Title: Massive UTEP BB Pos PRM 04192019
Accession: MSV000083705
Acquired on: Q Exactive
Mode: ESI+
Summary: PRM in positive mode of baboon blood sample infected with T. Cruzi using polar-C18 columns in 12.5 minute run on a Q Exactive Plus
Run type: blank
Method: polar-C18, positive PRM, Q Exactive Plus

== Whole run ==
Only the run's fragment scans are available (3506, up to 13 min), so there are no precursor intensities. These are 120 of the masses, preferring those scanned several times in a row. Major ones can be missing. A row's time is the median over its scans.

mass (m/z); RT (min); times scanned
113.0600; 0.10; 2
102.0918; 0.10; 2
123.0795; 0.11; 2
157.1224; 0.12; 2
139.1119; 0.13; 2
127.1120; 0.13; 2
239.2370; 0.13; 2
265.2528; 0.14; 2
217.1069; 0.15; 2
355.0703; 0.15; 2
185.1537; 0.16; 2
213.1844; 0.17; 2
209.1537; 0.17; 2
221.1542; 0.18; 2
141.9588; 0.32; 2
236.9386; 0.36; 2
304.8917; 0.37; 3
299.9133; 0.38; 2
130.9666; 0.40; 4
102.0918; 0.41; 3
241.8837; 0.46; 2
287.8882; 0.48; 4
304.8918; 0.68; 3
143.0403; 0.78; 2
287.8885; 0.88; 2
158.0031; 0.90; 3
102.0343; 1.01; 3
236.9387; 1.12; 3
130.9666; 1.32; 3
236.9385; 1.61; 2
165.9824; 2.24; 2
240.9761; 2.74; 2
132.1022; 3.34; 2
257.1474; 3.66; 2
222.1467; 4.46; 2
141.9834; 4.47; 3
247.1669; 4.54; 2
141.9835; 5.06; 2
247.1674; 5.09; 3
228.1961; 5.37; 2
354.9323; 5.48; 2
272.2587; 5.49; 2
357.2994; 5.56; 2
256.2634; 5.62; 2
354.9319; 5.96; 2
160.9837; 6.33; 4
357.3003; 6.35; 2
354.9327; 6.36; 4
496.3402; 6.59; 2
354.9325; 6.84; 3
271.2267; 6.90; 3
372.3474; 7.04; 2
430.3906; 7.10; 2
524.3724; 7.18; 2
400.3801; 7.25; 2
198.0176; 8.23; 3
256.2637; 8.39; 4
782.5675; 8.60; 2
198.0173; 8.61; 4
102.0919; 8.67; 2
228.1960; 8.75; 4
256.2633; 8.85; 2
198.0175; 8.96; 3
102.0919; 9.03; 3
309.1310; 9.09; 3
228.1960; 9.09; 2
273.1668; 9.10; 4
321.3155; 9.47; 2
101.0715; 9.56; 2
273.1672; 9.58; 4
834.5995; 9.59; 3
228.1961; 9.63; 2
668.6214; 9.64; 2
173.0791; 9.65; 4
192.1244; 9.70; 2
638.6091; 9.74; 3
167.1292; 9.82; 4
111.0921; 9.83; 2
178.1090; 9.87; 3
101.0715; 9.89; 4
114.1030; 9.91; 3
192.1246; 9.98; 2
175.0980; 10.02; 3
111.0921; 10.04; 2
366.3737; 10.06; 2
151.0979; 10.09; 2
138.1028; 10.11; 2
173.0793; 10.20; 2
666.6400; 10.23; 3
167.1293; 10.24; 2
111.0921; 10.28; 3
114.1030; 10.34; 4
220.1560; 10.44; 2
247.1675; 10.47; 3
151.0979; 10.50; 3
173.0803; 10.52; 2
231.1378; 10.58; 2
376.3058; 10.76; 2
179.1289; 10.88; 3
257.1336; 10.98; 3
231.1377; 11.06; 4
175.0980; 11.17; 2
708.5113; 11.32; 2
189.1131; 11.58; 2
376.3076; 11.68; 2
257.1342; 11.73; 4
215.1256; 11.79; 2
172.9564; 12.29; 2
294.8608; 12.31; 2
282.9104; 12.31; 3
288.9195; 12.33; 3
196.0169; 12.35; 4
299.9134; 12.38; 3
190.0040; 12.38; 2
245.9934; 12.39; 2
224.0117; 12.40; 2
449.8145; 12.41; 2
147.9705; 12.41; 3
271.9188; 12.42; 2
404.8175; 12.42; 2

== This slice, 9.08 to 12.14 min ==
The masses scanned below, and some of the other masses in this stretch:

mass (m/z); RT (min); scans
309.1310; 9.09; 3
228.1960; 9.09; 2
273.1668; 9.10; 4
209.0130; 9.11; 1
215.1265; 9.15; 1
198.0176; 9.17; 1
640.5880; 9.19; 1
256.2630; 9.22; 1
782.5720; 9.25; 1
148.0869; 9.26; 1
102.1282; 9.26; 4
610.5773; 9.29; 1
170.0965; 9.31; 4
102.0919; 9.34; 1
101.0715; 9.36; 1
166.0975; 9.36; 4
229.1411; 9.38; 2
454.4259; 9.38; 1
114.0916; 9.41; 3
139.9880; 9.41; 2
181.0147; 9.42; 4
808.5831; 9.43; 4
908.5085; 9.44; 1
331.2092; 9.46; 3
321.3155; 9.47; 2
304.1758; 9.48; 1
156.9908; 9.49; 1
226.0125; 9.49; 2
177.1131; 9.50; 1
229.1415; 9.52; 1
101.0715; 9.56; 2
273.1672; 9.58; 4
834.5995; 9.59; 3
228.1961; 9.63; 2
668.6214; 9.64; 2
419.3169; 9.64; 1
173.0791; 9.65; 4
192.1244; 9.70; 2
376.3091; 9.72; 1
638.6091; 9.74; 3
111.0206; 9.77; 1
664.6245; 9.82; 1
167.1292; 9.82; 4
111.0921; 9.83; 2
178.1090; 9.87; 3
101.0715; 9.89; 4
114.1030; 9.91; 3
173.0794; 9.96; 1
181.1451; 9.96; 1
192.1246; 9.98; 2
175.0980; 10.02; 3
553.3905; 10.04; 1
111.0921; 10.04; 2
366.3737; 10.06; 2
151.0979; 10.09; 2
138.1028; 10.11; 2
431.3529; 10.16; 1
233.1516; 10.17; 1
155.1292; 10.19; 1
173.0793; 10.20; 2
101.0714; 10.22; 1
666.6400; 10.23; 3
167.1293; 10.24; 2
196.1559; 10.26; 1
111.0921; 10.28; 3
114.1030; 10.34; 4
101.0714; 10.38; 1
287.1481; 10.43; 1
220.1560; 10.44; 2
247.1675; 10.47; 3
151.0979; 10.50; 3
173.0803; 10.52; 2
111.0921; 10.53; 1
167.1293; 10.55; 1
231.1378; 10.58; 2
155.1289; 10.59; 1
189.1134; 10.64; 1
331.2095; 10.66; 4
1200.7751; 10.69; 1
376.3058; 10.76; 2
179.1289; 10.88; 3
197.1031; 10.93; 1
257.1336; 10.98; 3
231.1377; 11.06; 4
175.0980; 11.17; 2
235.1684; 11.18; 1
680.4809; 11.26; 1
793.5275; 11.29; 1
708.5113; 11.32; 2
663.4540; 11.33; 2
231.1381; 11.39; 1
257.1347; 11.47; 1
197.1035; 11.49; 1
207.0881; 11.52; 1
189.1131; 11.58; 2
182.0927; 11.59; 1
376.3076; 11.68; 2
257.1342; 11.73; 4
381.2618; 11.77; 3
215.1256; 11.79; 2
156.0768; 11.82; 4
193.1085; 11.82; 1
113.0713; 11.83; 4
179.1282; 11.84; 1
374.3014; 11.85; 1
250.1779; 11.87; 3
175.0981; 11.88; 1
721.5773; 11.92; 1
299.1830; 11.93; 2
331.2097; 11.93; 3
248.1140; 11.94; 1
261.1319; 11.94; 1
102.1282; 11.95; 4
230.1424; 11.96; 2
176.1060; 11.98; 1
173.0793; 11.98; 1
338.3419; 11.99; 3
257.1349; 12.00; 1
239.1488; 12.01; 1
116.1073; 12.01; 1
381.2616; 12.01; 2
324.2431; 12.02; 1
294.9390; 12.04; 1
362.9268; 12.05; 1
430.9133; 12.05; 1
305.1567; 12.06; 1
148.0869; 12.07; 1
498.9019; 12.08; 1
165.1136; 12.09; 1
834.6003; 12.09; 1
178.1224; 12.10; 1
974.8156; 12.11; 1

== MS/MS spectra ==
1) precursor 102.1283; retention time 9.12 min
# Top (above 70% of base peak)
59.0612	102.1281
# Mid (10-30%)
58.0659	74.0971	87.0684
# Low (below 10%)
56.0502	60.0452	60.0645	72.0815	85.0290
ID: Ion formula C6H16N+; adduct and structure open.

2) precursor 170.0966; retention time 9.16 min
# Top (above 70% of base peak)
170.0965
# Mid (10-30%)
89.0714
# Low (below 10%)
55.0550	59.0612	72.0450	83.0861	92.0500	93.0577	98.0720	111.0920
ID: Ion formula C12H12N+; adduct and structure open.

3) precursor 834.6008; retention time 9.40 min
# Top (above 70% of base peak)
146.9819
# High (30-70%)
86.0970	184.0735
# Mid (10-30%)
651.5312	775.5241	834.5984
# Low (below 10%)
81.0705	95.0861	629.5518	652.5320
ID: C46H86NNaO8P+; most likely C46H86NO8P as [M+Na]+. No structure assigned. Class: Glycerophospholipids.
Assigned peaks:
  81.0705 C6H9+
  86.0970 C5H12N+
  95.0861 C7H11+
  146.9819 C2H5NaO4P+
  834.5984 C46H86NNaO8P+ precursor

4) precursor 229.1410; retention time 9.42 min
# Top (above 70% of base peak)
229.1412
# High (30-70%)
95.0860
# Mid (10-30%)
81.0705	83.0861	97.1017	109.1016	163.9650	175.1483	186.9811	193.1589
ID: No annotation.

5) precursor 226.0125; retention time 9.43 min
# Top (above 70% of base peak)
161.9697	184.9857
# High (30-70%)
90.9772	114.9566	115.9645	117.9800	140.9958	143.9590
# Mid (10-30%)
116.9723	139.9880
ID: Likely inorganic or metal-containing ion. This scan alone may not settle the call.

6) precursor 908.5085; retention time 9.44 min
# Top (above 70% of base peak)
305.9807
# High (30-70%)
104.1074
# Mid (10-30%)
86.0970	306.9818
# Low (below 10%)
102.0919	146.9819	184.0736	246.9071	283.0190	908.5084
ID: Low-mass fragments fit 104.1074 C5H14NO+, 102.0919 C5H12NO+, 86.0970 C5H12N+. Often a marker: 104.1074 (choline); isomers are possible.

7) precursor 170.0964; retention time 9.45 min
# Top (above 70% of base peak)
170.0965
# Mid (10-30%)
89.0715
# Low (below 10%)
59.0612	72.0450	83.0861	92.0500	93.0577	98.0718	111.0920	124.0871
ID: Ion formula C12H12N+; adduct and structure open.

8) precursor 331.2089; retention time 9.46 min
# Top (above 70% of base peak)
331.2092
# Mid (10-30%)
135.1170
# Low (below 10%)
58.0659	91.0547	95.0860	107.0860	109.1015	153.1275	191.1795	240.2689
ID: Low-mass fragments fit 135.1170 C10H15+, 109.1015 C8H13+, 107.0860 C8H11+, 95.0860 C7H11+, 91.0547 C7H7+, 58.0659 C3H8N+. Often a marker: 91.0547 (benzyl or tropylium); isomers are possible.

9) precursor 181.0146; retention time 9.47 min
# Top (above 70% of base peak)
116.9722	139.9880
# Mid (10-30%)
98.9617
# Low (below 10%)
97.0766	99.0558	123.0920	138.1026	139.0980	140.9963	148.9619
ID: Likely inorganic or metal-containing ion.

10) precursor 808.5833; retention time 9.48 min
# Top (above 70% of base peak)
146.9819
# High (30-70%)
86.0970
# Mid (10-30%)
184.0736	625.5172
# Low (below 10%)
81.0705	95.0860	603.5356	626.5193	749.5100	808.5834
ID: C44H84NNaO8P+; most likely C44H84NO8P as [M+Na]+. No structure assigned. Class: Glycerophospholipids.
Assigned peaks:
  81.0705 C6H9+
  86.0970 C5H12N+
  95.0860 C7H11+
  146.9819 C2H5NaO4P+
  749.5100 C41H75NaO8P+ (C3H9N lost)
  808.5834 C44H84NNaO8P+ precursor

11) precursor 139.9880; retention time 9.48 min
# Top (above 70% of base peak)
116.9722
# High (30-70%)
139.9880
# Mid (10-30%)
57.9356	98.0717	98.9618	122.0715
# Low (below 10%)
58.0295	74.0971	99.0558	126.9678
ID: Likely inorganic or metal-containing ion. This scan alone may not settle the call.

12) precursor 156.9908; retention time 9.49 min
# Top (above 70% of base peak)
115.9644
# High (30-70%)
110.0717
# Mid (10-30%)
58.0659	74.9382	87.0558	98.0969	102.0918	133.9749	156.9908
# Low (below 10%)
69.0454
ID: Likely inorganic or metal-containing ion. This scan alone may not settle the call.

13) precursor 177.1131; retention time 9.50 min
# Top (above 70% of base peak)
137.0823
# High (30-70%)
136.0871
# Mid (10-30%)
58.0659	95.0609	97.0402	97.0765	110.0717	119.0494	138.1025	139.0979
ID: Best ion formula, uncertain: C9H13N4+.
Assigned peaks:
  58.0659 C3H8N+
  95.0609 C5H7N2+ (C4H6N2 lost)
  97.0765 C5H9N2+ (C4H4N2 lost)
  110.0717 C5H8N3+ (C4H5N lost)
  136.0871 C7H10N3+ (C2H3N lost)
  137.0823 C6H9N4+ (C3H4 lost)
  138.1025 C7H12N3+ (C2HN lost)
  139.0979 C6H11N4+ (C3H2 lost)

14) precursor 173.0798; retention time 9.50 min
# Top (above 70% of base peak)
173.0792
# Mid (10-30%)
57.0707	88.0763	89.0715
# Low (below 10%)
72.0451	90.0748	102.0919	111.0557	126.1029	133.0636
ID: Low-mass fragments fit 111.0557 C5H7N2O+, 57.0707 C4H9+.

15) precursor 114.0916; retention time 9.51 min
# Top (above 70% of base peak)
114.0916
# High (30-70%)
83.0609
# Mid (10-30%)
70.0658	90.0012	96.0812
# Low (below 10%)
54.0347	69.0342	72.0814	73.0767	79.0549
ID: Best ion formula, uncertain: C6H12NO+.

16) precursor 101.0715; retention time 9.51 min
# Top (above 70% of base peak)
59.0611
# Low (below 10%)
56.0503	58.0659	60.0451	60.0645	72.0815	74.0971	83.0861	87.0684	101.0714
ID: C4H9N2O+; most likely C4H8N2O as [M+H]+. No structure assigned.
Assigned peaks:
  56.0503 C3H6N+ (CH3NO lost)
  58.0659 C3H8N+ (HNCO lost)
  59.0611 C2H7N2+ (C2H2O lost)
  60.0451 C2H6NO+ (C2H3N lost)
  101.0714 C4H9N2O+ precursor

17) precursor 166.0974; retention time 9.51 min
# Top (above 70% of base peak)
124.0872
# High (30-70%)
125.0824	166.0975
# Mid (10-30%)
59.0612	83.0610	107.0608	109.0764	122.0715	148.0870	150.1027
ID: C8H12N3O+; most likely C8H11N3O as [M+H]+. No structure assigned.
Assigned peaks:
  59.0612 C2H7N2+
  83.0610 C4H7N2+ (C4H5NO lost)
  107.0608 C6H7N2+ (C2H5NO lost)
  109.0764 C6H9N2+ (C2H3NO lost)
  122.0715 C6H8N3+ (C2H4O lost)
  124.0872 C6H10N3+ (C2H2O lost)
  148.0870 C8H10N3+ (H2O lost)
  166.0975 C8H12N3O+ precursor
Candidates for C8H11N3O [M+H]+, with the chance of each:
  0.09 N-(2,5-dimethylpyrimidin-4-yl)acetamide, CC(=O)Nc1nc(C)ncc1C (in silico)
  0.04 CC(=O)Nc1cnc(C)nc1C (in silico)
  0.04 CC(=O)Nc1nc(C)cnc1C (in silico)
  0.83 something else

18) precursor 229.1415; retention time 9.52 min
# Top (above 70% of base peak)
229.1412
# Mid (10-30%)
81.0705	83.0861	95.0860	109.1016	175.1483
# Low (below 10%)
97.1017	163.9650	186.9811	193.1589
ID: No confident match or formula.

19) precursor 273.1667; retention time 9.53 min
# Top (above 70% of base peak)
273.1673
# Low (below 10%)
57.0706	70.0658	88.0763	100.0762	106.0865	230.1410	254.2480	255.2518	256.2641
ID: Low-mass fragments fit 106.0865 C4H12NO2+, 70.0658 C4H8N+, 57.0706 C4H9+.

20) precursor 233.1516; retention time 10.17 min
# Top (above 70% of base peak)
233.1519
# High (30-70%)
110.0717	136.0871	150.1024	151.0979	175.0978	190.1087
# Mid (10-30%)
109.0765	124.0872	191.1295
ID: Best ion formula, uncertain: C11H17N6+. Another ion of the same compound would help confirm this.
Assigned peaks:
  109.0765 C6H9N2+
  110.0717 C5H8N3+
  124.0872 C6H10N3+
  136.0871 C7H10N3+ (C4H7N3 lost)
  150.1024 C8H12N3+ (C3H5N3 lost)
  151.0979 C7H11N4+ (C4H6N2 lost)
  175.0978 C9H11N4+ (C2H6N2 lost)
  190.1087 C9H12N5+ (C2H5N lost)
  191.1295 C10H15N4+ (CH2N2 lost)
  233.1519 C11H17N6+ precursor

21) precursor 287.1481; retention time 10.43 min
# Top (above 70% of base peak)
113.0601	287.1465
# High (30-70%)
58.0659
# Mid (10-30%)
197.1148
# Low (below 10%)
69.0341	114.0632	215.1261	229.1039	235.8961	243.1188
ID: Low-mass fragments fit 113.0601 C6H9O2+, 69.0341 C4H5O+, 58.0659 C3H8N+.

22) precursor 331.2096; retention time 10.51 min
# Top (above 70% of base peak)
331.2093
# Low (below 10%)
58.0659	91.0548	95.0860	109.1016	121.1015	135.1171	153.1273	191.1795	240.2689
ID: Low-mass fragments fit 135.1171 C10H15+, 121.1015 C9H13+, 109.1016 C8H13+, 95.0860 C7H11+, 91.0548 C7H7+, 58.0659 C3H8N+. Often a marker: 91.0548 (benzyl or tropylium); isomers are possible.

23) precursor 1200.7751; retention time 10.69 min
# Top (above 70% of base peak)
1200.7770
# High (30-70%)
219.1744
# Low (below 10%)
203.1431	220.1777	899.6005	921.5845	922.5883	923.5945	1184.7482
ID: Likely Antioxidant 1010, CC(C)(C)c1cc(CCC(=O)OCC(COC(=O)CCc2cc(C(C)(C)C)c(O)c(C(C)(C)C)c2)(COC(=O)CCc2cc(C(C)(C)C)c(O)c(C(C)(C)C)c2)COC(=O)CCc2cc(C(C)(C)C)c(O)c(C(C)(C)C)c2)cc(C(C)(C)C)c1O (C73H108O12, [M+Na]+). The selected precursor is its M+1 isotope peak.

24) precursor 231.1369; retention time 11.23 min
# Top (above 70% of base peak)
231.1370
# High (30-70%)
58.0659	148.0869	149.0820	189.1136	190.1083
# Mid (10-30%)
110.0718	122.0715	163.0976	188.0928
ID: Low-mass fragments fit 148.0869 C8H10N3+, 122.0715 C6H8N3+, 110.0718 C5H8N3+, 58.0659 C3H8N+. Often a marker: 110.0718 (histidine immonium); isomers are possible.

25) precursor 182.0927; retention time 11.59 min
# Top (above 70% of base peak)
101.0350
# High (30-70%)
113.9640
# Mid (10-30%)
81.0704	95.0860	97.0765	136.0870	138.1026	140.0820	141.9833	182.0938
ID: Best ion formula, uncertain: C8H12N3O2+. This spectrum alone may not be enough to confirm it.
Assigned peaks:
  81.0704 C6H9+
  95.0860 C7H11+ (CHN3O2 lost)
  97.0765 C5H9N2+ (C3H3NO2 lost)
  101.0350 C3H5N2O2+ (C5H7N lost)
  136.0870 C7H10N3+ (CH2O2 lost)
  138.1026 C7H12N3+ (CO2 lost)
  140.0820 C6H10N3O+ (C2H2O lost)
  182.0938 C8H12N3O2+ precursor

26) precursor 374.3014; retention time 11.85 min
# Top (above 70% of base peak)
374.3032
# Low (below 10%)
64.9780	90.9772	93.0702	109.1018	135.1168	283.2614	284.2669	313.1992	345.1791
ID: Low-mass fragments fit 135.1168 C10H15+, 109.1018 C8H13+, 93.0702 C7H9+.

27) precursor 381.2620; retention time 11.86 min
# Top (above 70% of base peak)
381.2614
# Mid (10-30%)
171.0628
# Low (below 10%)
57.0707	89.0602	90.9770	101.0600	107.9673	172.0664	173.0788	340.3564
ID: Best ion formula, uncertain: C20H38NaO5+.
Assigned peaks:
  171.0628 C6H12NaO4+
  173.0788 C6H14NaO4+
  381.2614 C20H38NaO5+ precursor

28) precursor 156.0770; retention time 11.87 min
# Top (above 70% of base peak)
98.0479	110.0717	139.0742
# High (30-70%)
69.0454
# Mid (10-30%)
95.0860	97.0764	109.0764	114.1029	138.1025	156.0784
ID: Likely histidine, NC(Cc1c[nH]cn1)C(=O)O (C6H9N3O2, [M+H]+).
Assigned peaks:
  69.0454 C3H5N2+ (C3H5NO2 lost)
  97.0764 C5H9N2+ (CHNO2 lost)
  110.0717 C5H8N3+ histidine immonium
  139.0742 C6H9N3O+•
  156.0784 C6H10N3O2+ precursor
Candidates for C6H9N3O2 [M+H]+, with the chance of each:
  0.75 histidine, NC(Cc1c[nH]cn1)C(=O)O
  0.25 something else

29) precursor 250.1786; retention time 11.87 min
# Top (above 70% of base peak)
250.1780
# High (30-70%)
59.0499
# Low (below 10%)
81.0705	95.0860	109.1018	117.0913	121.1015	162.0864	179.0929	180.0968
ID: Low-mass fragments fit 121.1015 C9H13+, 117.0913 C6H13O2+, 109.1018 C8H13+, 95.0860 C7H11+, 81.0705 C6H9+, 59.0499 C3H7O+.

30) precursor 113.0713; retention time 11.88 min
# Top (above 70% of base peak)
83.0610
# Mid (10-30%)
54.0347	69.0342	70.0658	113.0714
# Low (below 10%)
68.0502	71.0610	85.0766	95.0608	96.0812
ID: C5H9N2O+; most likely C5H8N2O as [M+H]+. No structure assigned.
Assigned peaks:
  54.0347 C3H4N+ (C2H5NO lost)
  68.0502 C4H6N+ (CH3NO lost)
  69.0342 C4H5O+ (CH4N2 lost)
  70.0658 C4H8N+ (HNCO lost)
  71.0610 C3H7N2+ (C2H2O lost)
  83.0610 C4H7N2+ (CH2O lost)
  85.0766 C4H9N2+ (CO lost)
  95.0608 C5H7N2+ (H2O lost)
  113.0714 C5H9N2O+ precursor

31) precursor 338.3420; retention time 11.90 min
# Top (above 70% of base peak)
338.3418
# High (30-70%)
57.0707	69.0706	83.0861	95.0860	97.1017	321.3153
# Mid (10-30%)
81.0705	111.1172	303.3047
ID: C22H44NO+; most likely C22H43NO as [M+H]+. No structure assigned. Class: Fatty Acyls.
Assigned peaks:
  57.0707 C4H9+
  69.0706 C5H9+
  81.0705 C6H9+
  83.0861 C6H11+
  95.0860 C7H11+
  97.1017 C7H13+
  111.1172 C8H15+
  303.3047 C22H39+ (H2O + NH3 lost)
  321.3153 C22H41O+ (NH3 lost)
  338.3418 C22H44NO+ precursor

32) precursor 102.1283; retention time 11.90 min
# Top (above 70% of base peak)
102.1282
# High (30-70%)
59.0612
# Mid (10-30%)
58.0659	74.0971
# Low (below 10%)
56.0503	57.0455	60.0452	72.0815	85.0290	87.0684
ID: Ion formula C6H16N+; adduct and structure open. This scan alone may not settle the call.

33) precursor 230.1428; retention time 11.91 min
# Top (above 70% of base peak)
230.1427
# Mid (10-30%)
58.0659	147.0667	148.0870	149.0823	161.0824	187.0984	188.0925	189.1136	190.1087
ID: Low-mass fragments fit 58.0659 C3H8N+.

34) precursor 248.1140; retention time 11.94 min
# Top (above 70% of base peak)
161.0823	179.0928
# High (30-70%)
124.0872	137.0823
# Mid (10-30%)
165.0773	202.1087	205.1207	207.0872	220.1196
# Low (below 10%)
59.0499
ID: Best ion formula, uncertain: C11H14N5O2+.
Assigned peaks:
  59.0499 C3H7O+
  124.0872 C6H10N3+
  137.0823 C6H9N4+
  161.0823 C8H9N4+ (C3H5NO2 lost)
  165.0773 C7H9N4O+ (C4H5NO lost)
  179.0928 C8H11N4O+ (C3H3NO lost)
  202.1087 C10H12N5+ (CH2O2 lost)
  220.1196 C10H14N5O+ (CO lost)

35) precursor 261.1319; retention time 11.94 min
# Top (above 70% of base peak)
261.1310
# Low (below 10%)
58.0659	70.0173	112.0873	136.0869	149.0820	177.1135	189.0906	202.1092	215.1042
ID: Best ion formula, uncertain: C10H22NaO6+. Another ion of the same compound would help confirm this.

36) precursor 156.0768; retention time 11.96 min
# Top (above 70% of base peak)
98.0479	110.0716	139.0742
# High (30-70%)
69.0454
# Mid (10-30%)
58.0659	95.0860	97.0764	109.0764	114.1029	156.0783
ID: Likely histidine, NC(Cc1c[nH]cn1)C(=O)O (C6H9N3O2, [M+H]+).
Assigned peaks:
  58.0659 C3H8N+ (C3H2N2O2 lost)
  69.0454 C3H5N2+ (C3H5NO2 lost)
  97.0764 C5H9N2+ (CHNO2 lost)
  110.0716 C5H8N3+ histidine immonium
  139.0742 C6H9N3O+•
  156.0783 C6H10N3O2+ precursor
Candidates for C6H9N3O2 [M+H]+, with the chance of each:
  0.75 histidine, NC(Cc1c[nH]cn1)C(=O)O
  0.25 something else

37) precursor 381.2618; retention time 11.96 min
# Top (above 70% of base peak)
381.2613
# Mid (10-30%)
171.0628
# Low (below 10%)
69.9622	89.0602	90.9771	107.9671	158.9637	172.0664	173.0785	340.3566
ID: Best ion formula, uncertain: C20H38NaO5+.
Assigned peaks:
  171.0628 C6H12NaO4+
  173.0785 C6H14NaO4+
  381.2613 C20H38NaO5+ precursor

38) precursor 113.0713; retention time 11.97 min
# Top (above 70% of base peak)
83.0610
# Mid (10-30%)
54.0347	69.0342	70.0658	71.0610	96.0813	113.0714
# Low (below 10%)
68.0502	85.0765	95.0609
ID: C5H9N2O+; most likely C5H8N2O as [M+H]+. No structure assigned.
Assigned peaks:
  54.0347 C3H4N+ (C2H5NO lost)
  68.0502 C4H6N+ (CH3NO lost)
  69.0342 C4H5O+ (CH4N2 lost)
  70.0658 C4H8N+ (HNCO lost)
  71.0610 C3H7N2+ (C2H2O lost)
  83.0610 C4H7N2+ (CH2O lost)
  85.0765 C4H9N2+ (CO lost)
  95.0609 C5H7N2+ (H2O lost)
  113.0714 C5H9N2O+ precursor

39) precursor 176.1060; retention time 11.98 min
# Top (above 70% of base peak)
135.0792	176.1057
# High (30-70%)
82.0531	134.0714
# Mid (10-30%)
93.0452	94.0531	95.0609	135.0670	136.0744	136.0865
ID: Low-mass fragments fit 135.0670 C6H7N4+, 134.0714 C7H8N3+.

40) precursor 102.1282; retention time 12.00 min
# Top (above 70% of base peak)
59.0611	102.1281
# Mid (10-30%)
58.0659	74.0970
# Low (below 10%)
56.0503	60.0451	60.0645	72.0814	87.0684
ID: Ion formula C6H16N+; adduct and structure open.

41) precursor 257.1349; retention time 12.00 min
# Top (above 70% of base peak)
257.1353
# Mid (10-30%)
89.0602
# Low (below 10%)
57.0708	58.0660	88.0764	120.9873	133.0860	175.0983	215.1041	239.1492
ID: Low-mass fragments fit 89.0602 C4H9O2+, 88.0764 C4H10NO+, 58.0660 C3H8N+, 57.0708 C4H9+. Often a marker: 89.0602 (polyethylene glycol unit); isomers are possible.

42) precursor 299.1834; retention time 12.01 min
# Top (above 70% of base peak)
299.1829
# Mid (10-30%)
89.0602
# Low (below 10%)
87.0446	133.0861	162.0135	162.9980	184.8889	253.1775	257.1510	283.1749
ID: Best ion formula, uncertain: C14H28NaO5+. This scan alone may not settle the call.
Assigned peaks:
  87.0446 C4H7O2+
  89.0602 C4H9O2+
  133.0861 C6H13O3+
  253.1775 C13H26NaO3+ (CH2O2 lost)
  299.1829 C14H28NaO5+ precursor

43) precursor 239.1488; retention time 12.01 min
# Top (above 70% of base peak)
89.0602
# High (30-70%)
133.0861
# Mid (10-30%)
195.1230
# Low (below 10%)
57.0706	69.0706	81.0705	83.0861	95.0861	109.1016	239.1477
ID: Likely pentaethylene glycol, OCCOCCOCCOCCOCCO (C10H22O6, [M+H]+). Class: Organooxygen compounds.
Assigned peaks:
  57.0706 C4H9+
  69.0706 C5H9+
  81.0705 C6H9+
  83.0861 C6H11+
  89.0602 C4H9O2+ from *CCOCCO
  95.0861 C7H11+
  109.1016 C8H13+
  133.0861 C6H13O3+ from *CCOCCOCCO
  195.1230 C8H19O5+ (C2H4O lost)
  239.1477 C10H23O6+ precursor
Candidates for C10H22O6 [M+H]+, with the chance of each:
  0.85 pentaethylene glycol, OCCOCCOCCOCCOCCO
  0.15 something else

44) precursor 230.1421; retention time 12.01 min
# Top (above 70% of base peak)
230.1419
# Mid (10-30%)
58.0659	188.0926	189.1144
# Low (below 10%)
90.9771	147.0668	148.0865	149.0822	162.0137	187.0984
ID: Low-mass fragments fit 58.0659 C3H8N+.

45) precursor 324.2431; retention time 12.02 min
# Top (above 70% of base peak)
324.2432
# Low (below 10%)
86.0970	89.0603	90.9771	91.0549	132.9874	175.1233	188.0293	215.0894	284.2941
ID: Low-mass fragments fit 91.0549 C7H7+, 89.0603 C4H9O2+, 86.0970 C5H12N+. Often a marker: 91.0549 (benzyl or tropylium), 89.0603 (polyethylene glycol unit), 86.0970 (leucine or isoleucine immonium); isomers are possible.

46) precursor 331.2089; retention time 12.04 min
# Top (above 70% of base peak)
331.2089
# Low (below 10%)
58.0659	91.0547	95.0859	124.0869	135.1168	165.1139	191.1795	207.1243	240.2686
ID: Low-mass fragments fit 165.1139 C8H13N4+, 135.1168 C10H15+, 124.0869 C6H10N3+, 95.0859 C7H11+, 91.0547 C7H7+, 58.0659 C3H8N+. Often a marker: 91.0547 (benzyl or tropylium); isomers are possible.

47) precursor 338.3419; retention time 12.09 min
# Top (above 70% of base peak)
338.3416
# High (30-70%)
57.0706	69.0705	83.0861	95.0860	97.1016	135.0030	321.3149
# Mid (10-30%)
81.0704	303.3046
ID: Tentatively the lipid FA 22:1 amide (C22H43NO, [M+H]+).
Assigned peaks:
  57.0706 C4H9+
  69.0705 C5H9+
  81.0704 C6H9+
  83.0861 C6H11+
  95.0860 C7H11+
  97.1016 C7H13+
  303.3046 C22H39+ (H2O + NH3 lost)
  338.3416 C22H44NO+ precursor

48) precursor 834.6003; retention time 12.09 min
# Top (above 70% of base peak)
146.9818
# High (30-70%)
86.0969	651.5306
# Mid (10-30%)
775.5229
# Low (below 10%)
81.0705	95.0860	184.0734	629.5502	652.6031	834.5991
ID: C46H86NNaO8P+; most likely C46H86NO8P as [M+Na]+. No structure assigned. Class: Glycerophospholipids.
Assigned peaks:
  81.0705 C6H9+
  86.0969 C5H12N+
  95.0860 C7H11+
  146.9818 C2H5NaO4P+
  834.5991 C46H86NNaO8P+ precursor

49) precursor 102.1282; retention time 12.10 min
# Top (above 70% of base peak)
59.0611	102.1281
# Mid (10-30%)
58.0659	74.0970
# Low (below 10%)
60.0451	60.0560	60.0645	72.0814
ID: Ion formula C6H16N+; adduct and structure open.

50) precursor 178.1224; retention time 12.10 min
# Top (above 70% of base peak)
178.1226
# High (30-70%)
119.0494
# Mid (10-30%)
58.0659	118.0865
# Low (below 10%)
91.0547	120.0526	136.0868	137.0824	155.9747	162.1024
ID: Likely trimethyl(phenacyl)azanium, C[N+](C)(C)CC(=O)c1ccccc1 (C11H16NO, [M]+).
Assigned peaks:
  58.0659 C3H8N+ dimethyliminium
  91.0547 C7H7+ (C4H9NO lost)
  119.0494 C8H7O+ from *CC(=O)c1ccccc1
  178.1226 C11H16NO+ precursor
Candidates for C11H16NO [M]+, with the chance of each:
  0.72 trimethyl(phenacyl)azanium, C[N+](C)(C)CC(=O)c1ccccc1
  0.28 something else

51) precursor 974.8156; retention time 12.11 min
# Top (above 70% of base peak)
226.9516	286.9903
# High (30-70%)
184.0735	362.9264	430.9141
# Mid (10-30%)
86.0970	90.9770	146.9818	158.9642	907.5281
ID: Low-mass fragments fit 86.0970 C5H12N+.

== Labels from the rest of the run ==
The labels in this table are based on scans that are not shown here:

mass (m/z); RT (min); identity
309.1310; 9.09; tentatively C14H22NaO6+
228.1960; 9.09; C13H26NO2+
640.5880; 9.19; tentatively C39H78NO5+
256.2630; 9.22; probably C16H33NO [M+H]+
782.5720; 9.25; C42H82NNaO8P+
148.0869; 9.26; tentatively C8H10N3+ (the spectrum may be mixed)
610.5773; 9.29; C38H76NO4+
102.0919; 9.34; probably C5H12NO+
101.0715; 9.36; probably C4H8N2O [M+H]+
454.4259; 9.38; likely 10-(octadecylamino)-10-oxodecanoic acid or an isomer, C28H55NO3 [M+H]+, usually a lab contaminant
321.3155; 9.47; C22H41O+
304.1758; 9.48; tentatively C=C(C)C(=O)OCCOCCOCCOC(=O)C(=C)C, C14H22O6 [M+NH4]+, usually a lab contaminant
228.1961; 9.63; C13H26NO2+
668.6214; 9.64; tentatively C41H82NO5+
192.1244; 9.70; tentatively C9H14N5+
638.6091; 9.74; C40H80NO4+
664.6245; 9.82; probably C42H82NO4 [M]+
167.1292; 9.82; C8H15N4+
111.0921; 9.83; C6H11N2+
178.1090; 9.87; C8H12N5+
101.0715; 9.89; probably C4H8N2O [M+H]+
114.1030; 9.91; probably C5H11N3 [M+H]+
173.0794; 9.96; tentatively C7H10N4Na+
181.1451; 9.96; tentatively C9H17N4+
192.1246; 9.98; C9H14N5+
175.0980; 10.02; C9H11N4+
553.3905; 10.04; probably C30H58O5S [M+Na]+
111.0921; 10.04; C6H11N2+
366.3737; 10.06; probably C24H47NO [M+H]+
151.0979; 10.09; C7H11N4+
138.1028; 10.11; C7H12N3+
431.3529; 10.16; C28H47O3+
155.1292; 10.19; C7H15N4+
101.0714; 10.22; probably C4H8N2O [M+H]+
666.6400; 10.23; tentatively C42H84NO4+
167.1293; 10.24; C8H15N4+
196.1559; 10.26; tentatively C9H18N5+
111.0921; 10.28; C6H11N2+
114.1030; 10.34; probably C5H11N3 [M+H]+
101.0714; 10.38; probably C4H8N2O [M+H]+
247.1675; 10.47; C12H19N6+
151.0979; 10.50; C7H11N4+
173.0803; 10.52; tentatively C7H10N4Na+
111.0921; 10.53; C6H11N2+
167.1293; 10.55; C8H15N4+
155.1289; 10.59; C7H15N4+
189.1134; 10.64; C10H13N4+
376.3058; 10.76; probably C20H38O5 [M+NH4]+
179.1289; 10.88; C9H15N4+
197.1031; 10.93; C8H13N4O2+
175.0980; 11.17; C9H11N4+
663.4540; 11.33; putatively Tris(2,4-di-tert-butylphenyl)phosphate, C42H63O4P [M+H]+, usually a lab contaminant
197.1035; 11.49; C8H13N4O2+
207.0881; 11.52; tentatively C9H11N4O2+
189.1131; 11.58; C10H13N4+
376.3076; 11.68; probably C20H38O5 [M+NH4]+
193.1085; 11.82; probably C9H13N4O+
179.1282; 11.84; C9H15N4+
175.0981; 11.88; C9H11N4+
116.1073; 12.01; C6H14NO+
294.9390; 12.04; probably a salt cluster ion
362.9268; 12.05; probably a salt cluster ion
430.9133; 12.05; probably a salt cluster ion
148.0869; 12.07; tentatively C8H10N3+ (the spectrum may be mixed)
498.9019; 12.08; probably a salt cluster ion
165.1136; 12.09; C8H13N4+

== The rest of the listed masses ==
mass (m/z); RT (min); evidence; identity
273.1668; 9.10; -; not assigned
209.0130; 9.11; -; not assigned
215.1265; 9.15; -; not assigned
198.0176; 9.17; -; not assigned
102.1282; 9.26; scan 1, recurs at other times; probably C6H16N+ (perhaps background, or a peak's tail)
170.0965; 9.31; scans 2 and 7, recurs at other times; probably C12H12N+ (perhaps background, or a peak's tail)
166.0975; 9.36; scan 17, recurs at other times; probably C8H11N3O [M+H]+ (perhaps background, or a peak's tail)
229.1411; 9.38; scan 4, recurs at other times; not assigned (perhaps background, or a peak's tail)
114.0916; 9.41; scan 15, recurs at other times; tentatively C6H12NO+ (perhaps background, or a peak's tail)
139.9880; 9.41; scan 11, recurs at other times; probably an inorganic or metal-containing ion (perhaps background, or a peak's tail)
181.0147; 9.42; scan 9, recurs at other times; probably an inorganic or metal-containing ion (perhaps background, or a peak's tail)
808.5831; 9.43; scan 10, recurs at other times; probably C44H84NO8P [M+Na]+ (perhaps background, or a peak's tail)
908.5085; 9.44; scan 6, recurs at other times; not assigned (perhaps background, or a peak's tail)
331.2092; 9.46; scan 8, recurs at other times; not assigned (perhaps background, or a peak's tail)
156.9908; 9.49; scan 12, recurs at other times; probably an inorganic or metal-containing ion (perhaps background, or a peak's tail)
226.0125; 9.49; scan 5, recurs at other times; probably an inorganic or metal-containing ion (perhaps background, or a peak's tail)
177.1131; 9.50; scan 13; tentatively C9H13N4+
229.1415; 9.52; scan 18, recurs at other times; not assigned (perhaps background, or a peak's tail)
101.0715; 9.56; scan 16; probably C4H8N2O [M+H]+
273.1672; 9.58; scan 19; not assigned
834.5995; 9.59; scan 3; probably C46H86NO8P [M+Na]+
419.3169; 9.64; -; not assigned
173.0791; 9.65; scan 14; not assigned
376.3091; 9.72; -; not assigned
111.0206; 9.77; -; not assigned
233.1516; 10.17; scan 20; tentatively C11H17N6+
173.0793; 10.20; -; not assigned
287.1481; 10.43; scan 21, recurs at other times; not assigned (perhaps background, or a peak's tail)
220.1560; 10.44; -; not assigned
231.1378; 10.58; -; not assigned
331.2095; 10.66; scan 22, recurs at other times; not assigned (perhaps background, or a peak's tail)
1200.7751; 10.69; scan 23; perhaps an isotope peak of C73H108NaO12+
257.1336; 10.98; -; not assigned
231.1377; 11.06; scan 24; not assigned
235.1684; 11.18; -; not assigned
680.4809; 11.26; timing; probably [M+NH4]+ of the molecule that gives 663.4540 (putatively Tris(2,4-di-tert-butylphenyl)phosphate), usually a lab contaminant
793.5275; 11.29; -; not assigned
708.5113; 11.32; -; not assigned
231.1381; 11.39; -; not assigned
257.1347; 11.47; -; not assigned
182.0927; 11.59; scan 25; tentatively C8H12N3O2+
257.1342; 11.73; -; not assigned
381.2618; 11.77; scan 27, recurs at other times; tentatively C20H38NaO5+ (perhaps background, or a peak's tail)
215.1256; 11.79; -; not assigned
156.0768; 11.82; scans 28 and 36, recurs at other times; likely histidine, C6H9N3O2 [M+H]+ (perhaps background, or a peak's tail)
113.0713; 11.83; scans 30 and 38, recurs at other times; probably C5H8N2O [M+H]+ (perhaps background, or a peak's tail)
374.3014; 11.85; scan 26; not assigned
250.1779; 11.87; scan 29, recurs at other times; not assigned (perhaps background, or a peak's tail)
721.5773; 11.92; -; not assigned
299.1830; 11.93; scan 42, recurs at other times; tentatively C14H28NaO5+ (perhaps background, or a peak's tail)
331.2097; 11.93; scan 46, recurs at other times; not assigned (perhaps background, or a peak's tail)
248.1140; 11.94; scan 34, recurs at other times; tentatively C11H14N5O2+ (perhaps background, or a peak's tail)
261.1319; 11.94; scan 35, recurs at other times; tentatively C10H22NaO6+ (perhaps background, or a peak's tail)
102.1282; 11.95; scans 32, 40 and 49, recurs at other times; probably C6H16N+ (perhaps background, or a peak's tail)
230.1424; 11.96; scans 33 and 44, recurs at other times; not assigned (perhaps background, or a peak's tail)
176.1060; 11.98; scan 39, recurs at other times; not assigned (perhaps background, or a peak's tail)
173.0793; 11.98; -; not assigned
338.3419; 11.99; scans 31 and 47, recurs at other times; tentatively FA 22:1 amide, C22H43NO [M+H]+, usually a lab contaminant (perhaps background, or a peak's tail)
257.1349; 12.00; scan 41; not assigned
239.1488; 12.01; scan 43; likely pentaethylene glycol, C10H22O6 [M+H]+, usually a lab contaminant
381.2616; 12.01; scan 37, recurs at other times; tentatively C20H38NaO5+ (perhaps background, or a peak's tail)
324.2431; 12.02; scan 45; not assigned
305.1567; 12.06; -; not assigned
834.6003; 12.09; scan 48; probably C46H86NO8P [M+Na]+
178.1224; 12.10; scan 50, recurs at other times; likely trimethyl(phenacyl)azanium, C11H16NO [M]+ (perhaps background, or a peak's tail)
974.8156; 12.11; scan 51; not assigned

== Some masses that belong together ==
- At 11.33 min, 2 masses probably come from one molecule, putatively Tris(2,4-di-tert-butylphenyl)phosphate (C42H63O4P), usually a lab contaminant: 663.4540 [M+H]+ and 680.4809 [M+NH4]+.